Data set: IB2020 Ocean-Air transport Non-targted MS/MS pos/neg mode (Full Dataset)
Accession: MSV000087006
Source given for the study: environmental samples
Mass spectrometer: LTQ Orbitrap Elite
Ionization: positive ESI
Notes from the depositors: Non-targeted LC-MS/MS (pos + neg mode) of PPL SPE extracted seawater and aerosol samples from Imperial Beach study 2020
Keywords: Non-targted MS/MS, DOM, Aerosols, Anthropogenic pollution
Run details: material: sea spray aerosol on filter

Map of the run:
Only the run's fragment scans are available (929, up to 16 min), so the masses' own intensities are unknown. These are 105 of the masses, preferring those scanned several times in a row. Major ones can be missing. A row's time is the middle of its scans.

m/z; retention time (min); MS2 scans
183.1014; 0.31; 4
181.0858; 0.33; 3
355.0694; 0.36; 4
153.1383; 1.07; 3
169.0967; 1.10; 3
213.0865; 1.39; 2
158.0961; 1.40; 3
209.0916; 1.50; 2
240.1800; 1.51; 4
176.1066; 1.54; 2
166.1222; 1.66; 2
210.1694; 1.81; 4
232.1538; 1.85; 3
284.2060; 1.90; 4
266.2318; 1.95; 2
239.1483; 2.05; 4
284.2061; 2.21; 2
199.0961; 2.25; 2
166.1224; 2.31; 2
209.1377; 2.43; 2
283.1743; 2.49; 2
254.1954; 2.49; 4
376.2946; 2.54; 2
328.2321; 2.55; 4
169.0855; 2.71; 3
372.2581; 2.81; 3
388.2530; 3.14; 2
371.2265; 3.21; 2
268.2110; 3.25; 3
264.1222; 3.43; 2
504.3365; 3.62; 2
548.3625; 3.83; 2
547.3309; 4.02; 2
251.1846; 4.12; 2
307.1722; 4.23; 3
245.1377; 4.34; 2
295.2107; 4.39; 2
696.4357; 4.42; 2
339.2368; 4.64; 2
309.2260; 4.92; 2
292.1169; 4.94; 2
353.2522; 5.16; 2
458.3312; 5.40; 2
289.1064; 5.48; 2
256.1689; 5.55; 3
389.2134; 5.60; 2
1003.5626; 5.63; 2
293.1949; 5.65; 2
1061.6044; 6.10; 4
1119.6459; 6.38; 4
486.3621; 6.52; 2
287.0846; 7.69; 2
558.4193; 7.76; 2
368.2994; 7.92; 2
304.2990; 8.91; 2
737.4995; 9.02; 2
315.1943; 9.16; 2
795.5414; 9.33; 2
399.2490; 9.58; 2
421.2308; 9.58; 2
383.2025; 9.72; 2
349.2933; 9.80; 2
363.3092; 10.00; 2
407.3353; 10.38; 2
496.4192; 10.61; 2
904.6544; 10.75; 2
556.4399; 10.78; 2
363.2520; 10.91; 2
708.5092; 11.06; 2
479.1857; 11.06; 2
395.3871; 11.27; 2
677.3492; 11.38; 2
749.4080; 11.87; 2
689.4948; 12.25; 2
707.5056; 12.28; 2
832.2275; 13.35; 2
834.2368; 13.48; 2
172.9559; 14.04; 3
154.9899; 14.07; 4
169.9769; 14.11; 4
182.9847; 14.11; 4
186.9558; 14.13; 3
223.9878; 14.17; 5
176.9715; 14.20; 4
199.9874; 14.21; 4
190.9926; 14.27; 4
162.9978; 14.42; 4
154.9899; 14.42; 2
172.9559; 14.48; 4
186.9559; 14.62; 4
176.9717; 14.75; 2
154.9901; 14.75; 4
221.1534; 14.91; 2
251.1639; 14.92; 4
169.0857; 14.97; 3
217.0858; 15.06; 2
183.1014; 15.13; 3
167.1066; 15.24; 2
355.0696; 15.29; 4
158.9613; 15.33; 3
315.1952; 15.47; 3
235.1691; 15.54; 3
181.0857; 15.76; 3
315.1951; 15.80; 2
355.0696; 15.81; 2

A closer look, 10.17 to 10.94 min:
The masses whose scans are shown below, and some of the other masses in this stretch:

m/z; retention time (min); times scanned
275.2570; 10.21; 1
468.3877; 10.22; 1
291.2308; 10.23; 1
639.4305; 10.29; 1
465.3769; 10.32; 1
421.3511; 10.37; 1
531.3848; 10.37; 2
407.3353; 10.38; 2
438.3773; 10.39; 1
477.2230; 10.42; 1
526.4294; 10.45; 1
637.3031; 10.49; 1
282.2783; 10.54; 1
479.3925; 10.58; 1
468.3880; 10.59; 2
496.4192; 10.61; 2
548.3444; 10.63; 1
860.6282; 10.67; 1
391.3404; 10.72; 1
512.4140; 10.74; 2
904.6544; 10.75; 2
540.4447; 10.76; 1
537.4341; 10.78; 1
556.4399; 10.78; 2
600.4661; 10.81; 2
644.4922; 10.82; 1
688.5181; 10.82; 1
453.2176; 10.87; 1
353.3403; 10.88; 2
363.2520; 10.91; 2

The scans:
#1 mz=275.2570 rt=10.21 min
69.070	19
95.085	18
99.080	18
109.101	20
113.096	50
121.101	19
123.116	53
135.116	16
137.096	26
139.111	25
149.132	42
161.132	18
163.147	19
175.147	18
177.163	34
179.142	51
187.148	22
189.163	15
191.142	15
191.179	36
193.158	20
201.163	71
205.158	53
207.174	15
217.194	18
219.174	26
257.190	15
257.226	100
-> Composition C16H35O3+; not identified further. A better scan would help confirm this.

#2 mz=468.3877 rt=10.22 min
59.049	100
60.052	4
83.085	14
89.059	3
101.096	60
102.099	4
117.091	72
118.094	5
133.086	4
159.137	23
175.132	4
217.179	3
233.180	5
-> Likely formula C24H50O7 ([M+NH4]+, ion C24H54NO7+). Class: Organooxygen compounds.
Peaks: 59.049: C3H7O+ | 83.085: C6H11+ | 101.096: C6H13O+ | 117.091: C6H13O2+ | 159.137: C9H19O2+ | 175.132: C9H19O3+

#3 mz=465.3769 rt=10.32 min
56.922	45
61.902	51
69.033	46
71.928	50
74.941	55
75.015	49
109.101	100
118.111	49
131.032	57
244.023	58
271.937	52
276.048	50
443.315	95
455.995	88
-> Best ion formula, uncertain: C25H53O7+. A better scan would help confirm this.

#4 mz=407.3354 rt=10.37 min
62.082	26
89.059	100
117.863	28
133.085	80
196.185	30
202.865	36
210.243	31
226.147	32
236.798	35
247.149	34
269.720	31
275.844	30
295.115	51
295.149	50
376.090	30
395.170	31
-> Tentatively Laureth-5, CCCCCCCCCCCCOCCOCCOCCOCCOCCO or a related isomer (C22H46O6, [M+H]+).

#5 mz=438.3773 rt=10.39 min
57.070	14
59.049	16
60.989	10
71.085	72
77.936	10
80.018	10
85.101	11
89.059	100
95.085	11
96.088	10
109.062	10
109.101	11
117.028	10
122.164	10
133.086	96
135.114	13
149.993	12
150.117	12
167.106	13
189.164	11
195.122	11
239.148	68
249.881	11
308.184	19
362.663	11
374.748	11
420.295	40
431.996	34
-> Best ion formula, uncertain: C23H52NO6+.
Peaks: 57.070: C4H9+ | 59.049: C3H7O+ | 71.085: C5H11+ | 85.101: C6H13+ | 95.085: C7H11+ | 109.101: C8H13+ | 167.106: C10H15O2+ | 189.164: C14H21+ | 195.122: C8H19O5+ | 239.148: C10H23O6+ (C13H29N lost)

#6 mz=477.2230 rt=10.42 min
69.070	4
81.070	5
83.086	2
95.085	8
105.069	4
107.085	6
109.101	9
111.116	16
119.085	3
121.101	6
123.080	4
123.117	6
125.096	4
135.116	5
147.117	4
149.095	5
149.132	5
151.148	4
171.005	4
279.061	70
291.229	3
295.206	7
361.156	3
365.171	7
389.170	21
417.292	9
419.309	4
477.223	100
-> Likely formula C27H34O6 ([M+Na]+, ion C27H34NaO6+). A better scan would help confirm this.
Peaks: 69.070: C5H9+ | 81.070: C6H9+ | 95.085: C7H11+ | 105.069: C8H9+ | 107.085: C8H11+ | 109.101: C8H13+ | 111.116: C8H15+ | 119.085: C9H11+ | 121.101: C9H13+ | 123.080: C8H11O+ | 123.117: C9H15+ | 125.096: C8H13O+ | 135.116: C10H15+ | 147.117: C11H15+ | 149.095: C10H13O+ | 149.132: C11H17+ | 151.148: C11H19+ | 279.061: C15H12NaO4+ (C12H22O2 lost) | 365.171: C21H26NaO4+ (C6H8O2 lost) | 389.170: C23H26NaO4+ (C4H8O2 lost) | 477.223: precursor
Possible structures for C27H34O6 [M+Na]+ (probability): CC(C)C(=O)OCC(C)(C)C(OC(=O)c1ccccc1C(=O)OCc1ccccc1)C(C)C (40%) | CCCC(=O)OCC(C)(C)C(OC(=O)c1ccccc1C(=O)OCc1ccccc1)C(C)C (5%) | CC(C)C(=O)OC(C)(C)CC(C)(C)COC(=O)c1ccccc1C(=O)OCc1ccccc1 (4%) | CCC(OC(=O)c1ccccc1C(=O)OCc1ccccc1)C(C)C(C)(C)OC(=O)C(C)C (3%) | something else (48%)

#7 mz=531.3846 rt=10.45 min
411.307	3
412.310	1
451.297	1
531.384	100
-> Likely formula C27H56O8 ([M+Na]+, ion C27H56NaO8+). Class: Organooxygen compounds. This ion alone may not settle the call.
Peaks: 411.307: C22H44NaO5+ (C5H12O3 lost) | 531.384: precursor

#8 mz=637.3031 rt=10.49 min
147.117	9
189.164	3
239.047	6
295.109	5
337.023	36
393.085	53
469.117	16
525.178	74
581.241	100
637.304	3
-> [M+H]+ of C33H50O8P2; best candidate, uncertain: CC(C)(C)c1ccc(OP2(=O)OCC3(CO2)COP(=O)(Oc2ccc(C(C)(C)C)cc2C(C)(C)C)OC3)c(C(C)(C)C)c1. Class: Organic phosphoric acids and derivatives.
Peaks: 147.117: C11H15+ | 337.023: C11H15O8P2+ | 393.085: C15H23O8P2+ | 469.117: C21H27O8P2+ (C12H24 lost) | 525.178: C25H35O8P2+ (C8H16 lost) | 581.241: C29H43O8P2+ (C4H8 lost) | 637.304: precursor
Possible structures for C33H50O8P2 [M+H]+ (probability): CC(C)(C)c1ccc(OP2(=O)OCC3(CO2)COP(=O)(Oc2ccc(C(C)(C)C)cc2C(C)(C)C)OC3)c(C(C)(C)C)c1 (65%) | something else (35%)

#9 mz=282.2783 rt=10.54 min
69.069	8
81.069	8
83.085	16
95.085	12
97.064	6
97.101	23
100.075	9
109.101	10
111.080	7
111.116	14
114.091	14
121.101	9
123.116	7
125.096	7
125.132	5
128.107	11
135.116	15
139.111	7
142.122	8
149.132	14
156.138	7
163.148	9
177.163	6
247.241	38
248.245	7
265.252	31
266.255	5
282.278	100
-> Tentatively the lipid FA 18:1 amide (C18H35NO, [M+H]+).
Peaks: 69.069: C5H9+ | 81.069: C6H9+ | 83.085: C6H11+ (C12H25NO lost) | 95.085: C7H11+ (C11H25NO lost) | 97.064: C6H9O+ (C12H27N lost) | 97.101: C7H13+ (C11H23NO lost) | 100.075: C5H10NO+ (C13H26 lost) | 109.101: C8H13+ (C10H23NO lost) | 111.080: C7H11O+ (C11H25N lost) | 111.116: C8H15+ (C10H21NO lost) | 114.091: C6H12NO+ (C12H24 lost) | 121.101: C9H13+ | 123.116: C9H15+ (C9H21NO lost) | 125.096: C8H13O+ (C10H23N lost) | 125.132: C9H17+ (C9H19NO lost) | 128.107: C7H14NO+ (C11H22 lost) | 135.116: C10H15+ | 139.111: C9H15O+ (C9H21N lost) | 142.122: C8H16NO+ (C10H20 lost) | 149.132: C11H17+ | 156.138: C9H18NO+ (C9H18 lost) | 247.241: C18H31+ (H2O + NH3 lost) | 265.252: C18H33O+ (NH3 lost) | 282.278: precursor

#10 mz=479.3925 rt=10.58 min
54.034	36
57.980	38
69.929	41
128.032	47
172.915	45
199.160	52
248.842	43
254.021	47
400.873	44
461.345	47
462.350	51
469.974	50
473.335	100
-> Composition C26H55O7+; not identified further. A better scan would help confirm this.

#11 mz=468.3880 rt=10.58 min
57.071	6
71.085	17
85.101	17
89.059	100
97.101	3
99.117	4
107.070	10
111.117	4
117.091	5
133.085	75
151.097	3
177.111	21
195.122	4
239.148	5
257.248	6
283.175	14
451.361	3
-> Tentatively Hexaethylene glycol monododecyl ether, CCCCCCCCCCCCOCCOCCOCCOCCOCCOCCO or a related isomer (C24H50O7, [M+NH4]+). Class: Organooxygen compounds.
Peaks: 57.071: C4H9+ | 71.085: C5H11+ | 85.101: C6H13+ | 107.070: C4H11O3+ | 111.117: C8H15+ | 117.091: C6H13O2+ | 195.122: C8H19O5+ | 239.148: C10H23O6+ | 283.175: C12H27O7+ (C12H27N lost)

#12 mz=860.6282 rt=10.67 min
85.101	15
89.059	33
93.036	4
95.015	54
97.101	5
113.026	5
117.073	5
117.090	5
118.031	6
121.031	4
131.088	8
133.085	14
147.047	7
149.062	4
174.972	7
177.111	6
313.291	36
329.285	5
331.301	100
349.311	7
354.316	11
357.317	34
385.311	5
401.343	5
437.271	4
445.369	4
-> Best ion formula, uncertain: C43H90NO15+. This spectrum alone may not be enough to confirm it.

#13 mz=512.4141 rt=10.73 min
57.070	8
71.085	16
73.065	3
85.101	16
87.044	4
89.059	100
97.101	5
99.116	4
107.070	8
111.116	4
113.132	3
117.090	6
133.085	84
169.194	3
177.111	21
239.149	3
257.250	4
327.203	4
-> Tentatively Dodecylheptaglycol, CCCCCCCCCCCCOCCOCCOCCOCCOCCOCCOCCO or a related isomer (C26H54O8, [M+NH4]+). Class: Organooxygen compounds.
Peaks: 57.070: C4H9+ | 71.085: C5H11+ | 85.101: C6H13+ | 89.059: C4H9O2+ | 97.101: C7H13+ | 107.070: C4H11O3+ | 117.090: C6H13O2+ | 133.085: C6H13O3+ | 177.111: C8H17O4+

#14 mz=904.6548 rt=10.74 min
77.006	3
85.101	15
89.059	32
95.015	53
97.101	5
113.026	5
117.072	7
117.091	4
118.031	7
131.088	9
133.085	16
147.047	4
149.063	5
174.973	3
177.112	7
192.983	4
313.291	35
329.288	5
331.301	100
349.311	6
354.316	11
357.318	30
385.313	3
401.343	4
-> Low-mass fragments fit 133.085 C6H13O3+, 89.059 C4H9O2+, 85.101 C6H13+. No confident formula. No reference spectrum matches.

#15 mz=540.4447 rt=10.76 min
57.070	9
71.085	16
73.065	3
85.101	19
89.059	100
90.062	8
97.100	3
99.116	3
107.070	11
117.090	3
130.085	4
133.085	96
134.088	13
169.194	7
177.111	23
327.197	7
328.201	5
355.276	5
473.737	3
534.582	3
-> Likely formula C28H58O8 ([M+NH4]+, ion C28H62NO8+). Class: Organooxygen compounds.
Peaks: 57.070: C4H9+ | 71.085: C5H11+ | 85.101: C6H13+ | 107.070: C4H11O3+ | 169.194: C12H25+
Possible structures for C28H58O8 [M+NH4]+ (probability): CCCCCCCCCCCCCCOCCOCCOCCOCCOCCOCCOCCO (38%) | CCCCCCCCCCCCC(C)OCCOCCOCCOCCOCCOCCOCCO (in silico) (8%) | something else (54%)

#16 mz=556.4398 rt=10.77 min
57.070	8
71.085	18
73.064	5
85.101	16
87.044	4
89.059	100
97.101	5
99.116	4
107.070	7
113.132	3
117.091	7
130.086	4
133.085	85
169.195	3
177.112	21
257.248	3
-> Tentatively Octaethylene glycol monododecyl ether, CCCCCCCCCCCCOCCOCCOCCOCCOCCOCCOCCOCCO or a related isomer (C28H58O9, [M+NH4]+). Class: Organooxygen compounds.
Peaks: 57.070: C4H9+ | 71.085: C5H11+ | 73.064: C4H9O+ | 85.101: C6H13+ | 87.044: C4H7O2+ | 89.059: C4H9O2+ | 97.101: C7H13+ | 107.070: C4H11O3+ | 117.091: C6H13O2+ | 133.085: C6H13O3+ | 177.112: C8H17O4+

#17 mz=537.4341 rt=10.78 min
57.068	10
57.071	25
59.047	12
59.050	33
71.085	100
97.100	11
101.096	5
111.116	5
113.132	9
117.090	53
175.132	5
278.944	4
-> Best ion formula, uncertain: C29H61O8+. Class: Organooxygen compounds.
Peaks: 57.071: C4H9+ | 59.050: C3H7O+ | 71.085: C5H11+ | 97.100: C7H13+ | 101.096: C6H13O+ | 111.116: C8H15+ | 113.132: C8H17+ | 117.090: C6H13O2+ | 175.132: C9H19O3+

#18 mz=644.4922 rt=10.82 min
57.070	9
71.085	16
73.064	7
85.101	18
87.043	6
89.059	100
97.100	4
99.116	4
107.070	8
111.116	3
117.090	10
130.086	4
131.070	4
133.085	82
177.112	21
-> Tentatively CCCCCCCCCCCCOCCOCCOCCOCCOCCOCCOCCOCCOCCOCCO or a related isomer (C32H66O11, [M+NH4]+). Class: Organooxygen compounds.
Peaks: 57.070: C4H9+ | 71.085: C5H11+ | 73.064: C4H9O+ | 85.101: C6H13+ | 87.043: C4H7O2+ | 89.059: C4H9O2+ | 107.070: C4H11O3+ | 117.090: C6H13O2+ | 133.085: C6H13O3+ | 177.112: C8H17O4+

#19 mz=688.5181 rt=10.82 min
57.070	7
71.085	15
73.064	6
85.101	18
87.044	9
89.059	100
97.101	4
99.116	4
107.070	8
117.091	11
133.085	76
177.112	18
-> Tentatively CCCCCCCCCCCCOCCOCCOCCOCCOCCOCCOCCOCCOCCOCCOCCO or a related isomer (C34H70O12, [M+NH4]+). Class: Organooxygen compounds.
Peaks: 57.070: C4H9+ | 71.085: C5H11+ | 73.064: C4H9O+ | 85.101: C6H13+ | 87.044: C4H7O2+ | 89.059: C4H9O2+ | 97.101: C7H13+ | 107.070: C4H11O3+ | 117.091: C6H13O2+ | 133.085: C6H13O3+ | 177.112: C8H17O4+

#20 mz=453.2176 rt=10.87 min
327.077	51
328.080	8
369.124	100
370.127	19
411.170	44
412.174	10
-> Likely formula C27H33O4P ([M+H]+, ion C27H34O4P+).
Peaks: 327.077: C18H16O4P+ (C9H18 lost) | 369.124: C21H22O4P+ (C6H12 lost) | 411.170: C24H28O4P+ (C3H6 lost)
Possible structures for C27H33O4P [M+H]+ (probability): Tris(4-isopropylphenyl) phosphate, CC(C)c1ccc(OP(=O)(Oc2ccc(C(C)C)cc2)Oc2ccc(C(C)C)cc2)cc1 (23%) | Tris(2-isopropylphenyl) phosphate, CC(C)c1ccccc1OP(=O)(Oc1ccccc1C(C)C)Oc1ccccc1C(C)C (11%) | something else (66%)

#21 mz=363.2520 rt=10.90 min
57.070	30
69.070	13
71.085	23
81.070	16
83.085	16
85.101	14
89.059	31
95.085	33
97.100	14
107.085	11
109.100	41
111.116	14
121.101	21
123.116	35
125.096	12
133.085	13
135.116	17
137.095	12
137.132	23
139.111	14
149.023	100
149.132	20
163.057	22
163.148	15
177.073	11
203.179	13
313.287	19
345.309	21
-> Likely formula C22H34O4 ([M+H]+, ion C22H35O4+).
Peaks: 57.070: C4H9+ | 69.070: C5H9+ | 71.085: C5H11+ | 81.070: C6H9+ | 83.085: C6H11+ | 85.101: C6H13+ | 95.085: C7H11+ | 97.100: C7H13+ | 107.085: C8H11+ | 109.100: C8H13+ | 111.116: C8H15+ | 121.101: C9H13+ | 123.116: C9H15+ | 125.096: C8H13O+ | 135.116: C10H15+ | 137.095: C9H13O+ | 137.132: C10H17+ | 139.111: C9H15O+ | 149.023: C8H5O3+ | 149.132: C11H17+ | 163.148: C12H19+ | 203.179: C15H23+ (C7H12O4 lost)
Possible structures for C22H34O4 [M+H]+ (probability): 3-Acetoxy-8(17),13E-labdadien-15-oic acid, C=C1CCC2C(C)(C)C(OC(C)=O)CCC2(C)C1CCC(C)=CC(=O)O (5%) | Annoglabasin B, CC(=O)OCC1(C)CCCC2(C)C1CCC13CC(CCC12)C(C(=O)O)C3 (4%) | CC(=O)OC1CCC2(C)C3CCC4CC3(CCC2C1(C)C)CC4C(=O)O (4%) | something else (87%)

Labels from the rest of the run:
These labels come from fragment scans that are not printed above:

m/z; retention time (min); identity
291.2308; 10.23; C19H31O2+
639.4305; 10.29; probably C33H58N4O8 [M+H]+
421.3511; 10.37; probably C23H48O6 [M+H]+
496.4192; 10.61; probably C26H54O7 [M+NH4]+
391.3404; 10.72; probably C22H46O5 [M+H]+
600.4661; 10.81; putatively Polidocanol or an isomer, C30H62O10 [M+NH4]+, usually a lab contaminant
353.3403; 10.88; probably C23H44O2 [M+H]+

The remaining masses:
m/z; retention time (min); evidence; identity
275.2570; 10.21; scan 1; probably C16H35O3+
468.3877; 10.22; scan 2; probably C24H50O7 [M+NH4]+, in a PEG-type series, so probably a contaminant
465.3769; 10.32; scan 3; tentatively C25H53O7+
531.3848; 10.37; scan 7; probably C27H56O8 [M+Na]+
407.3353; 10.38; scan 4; tentatively Laureth-5 or an isomer, C22H46O6 [M+H]+, usually a lab contaminant
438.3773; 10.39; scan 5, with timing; probably [M+NH4]+ of the molecule that gives 421.3511 (C23H48O6)
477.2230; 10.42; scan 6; probably C27H34O6 [M+Na]+
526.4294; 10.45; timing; probably [M+NH4]+ of the molecule that gives 531.3848 (C27H56O8)
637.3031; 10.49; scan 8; tentatively CC(C)(C)c1ccc(OP2(=O)OCC3(CO2)COP(=O)(Oc2ccc(C(C)(C)C)cc2C(C)(C)C)OC3)c(C(C)(C)C)c1, C33H50O8P2 [M+H]+, usually a lab contaminant
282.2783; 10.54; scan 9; tentatively FA 18:1 amide, C18H35NO [M+H]+, usually a lab contaminant
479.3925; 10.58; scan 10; probably C26H55O7+
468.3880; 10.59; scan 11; tentatively Hexaethylene glycol monododecyl ether or an isomer, C24H50O7 [M+NH4]+, usually a lab contaminant
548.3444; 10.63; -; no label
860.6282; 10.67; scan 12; tentatively C43H90NO15+
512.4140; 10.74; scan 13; tentatively Dodecylheptaglycol or an isomer, C26H54O8 [M+NH4]+, usually a lab contaminant
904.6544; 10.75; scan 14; no label
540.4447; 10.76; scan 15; probably C28H58O8 [M+NH4]+
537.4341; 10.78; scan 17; tentatively C29H61O8+
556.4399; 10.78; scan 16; tentatively Octaethylene glycol monododecyl ether or an isomer, C28H58O9 [M+NH4]+, usually a lab contaminant
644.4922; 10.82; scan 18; tentatively CCCCCCCCCCCCOCCOCCOCCOCCOCCOCCOCCOCCOCCOCCO or an isomer, C32H66O11 [M+NH4]+, usually a lab contaminant
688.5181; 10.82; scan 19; tentatively CCCCCCCCCCCCOCCOCCOCCOCCOCCOCCOCCOCCOCCOCCOCCO or an isomer, C34H70O12 [M+NH4]+, usually a lab contaminant
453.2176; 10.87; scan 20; probably C27H33O4P [M+H]+
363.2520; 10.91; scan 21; probably C22H34O4 [M+H]+

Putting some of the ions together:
- At 10.37 min, 2 masses probably come from one molecule, C23H48O6: 421.3511 [M+H]+ and 438.3773 [M+NH4]+.
- At 10.37 min, 2 masses probably come from one molecule, C27H56O8: 531.3848 [M+Na]+ and 526.4294 [M+NH4]+.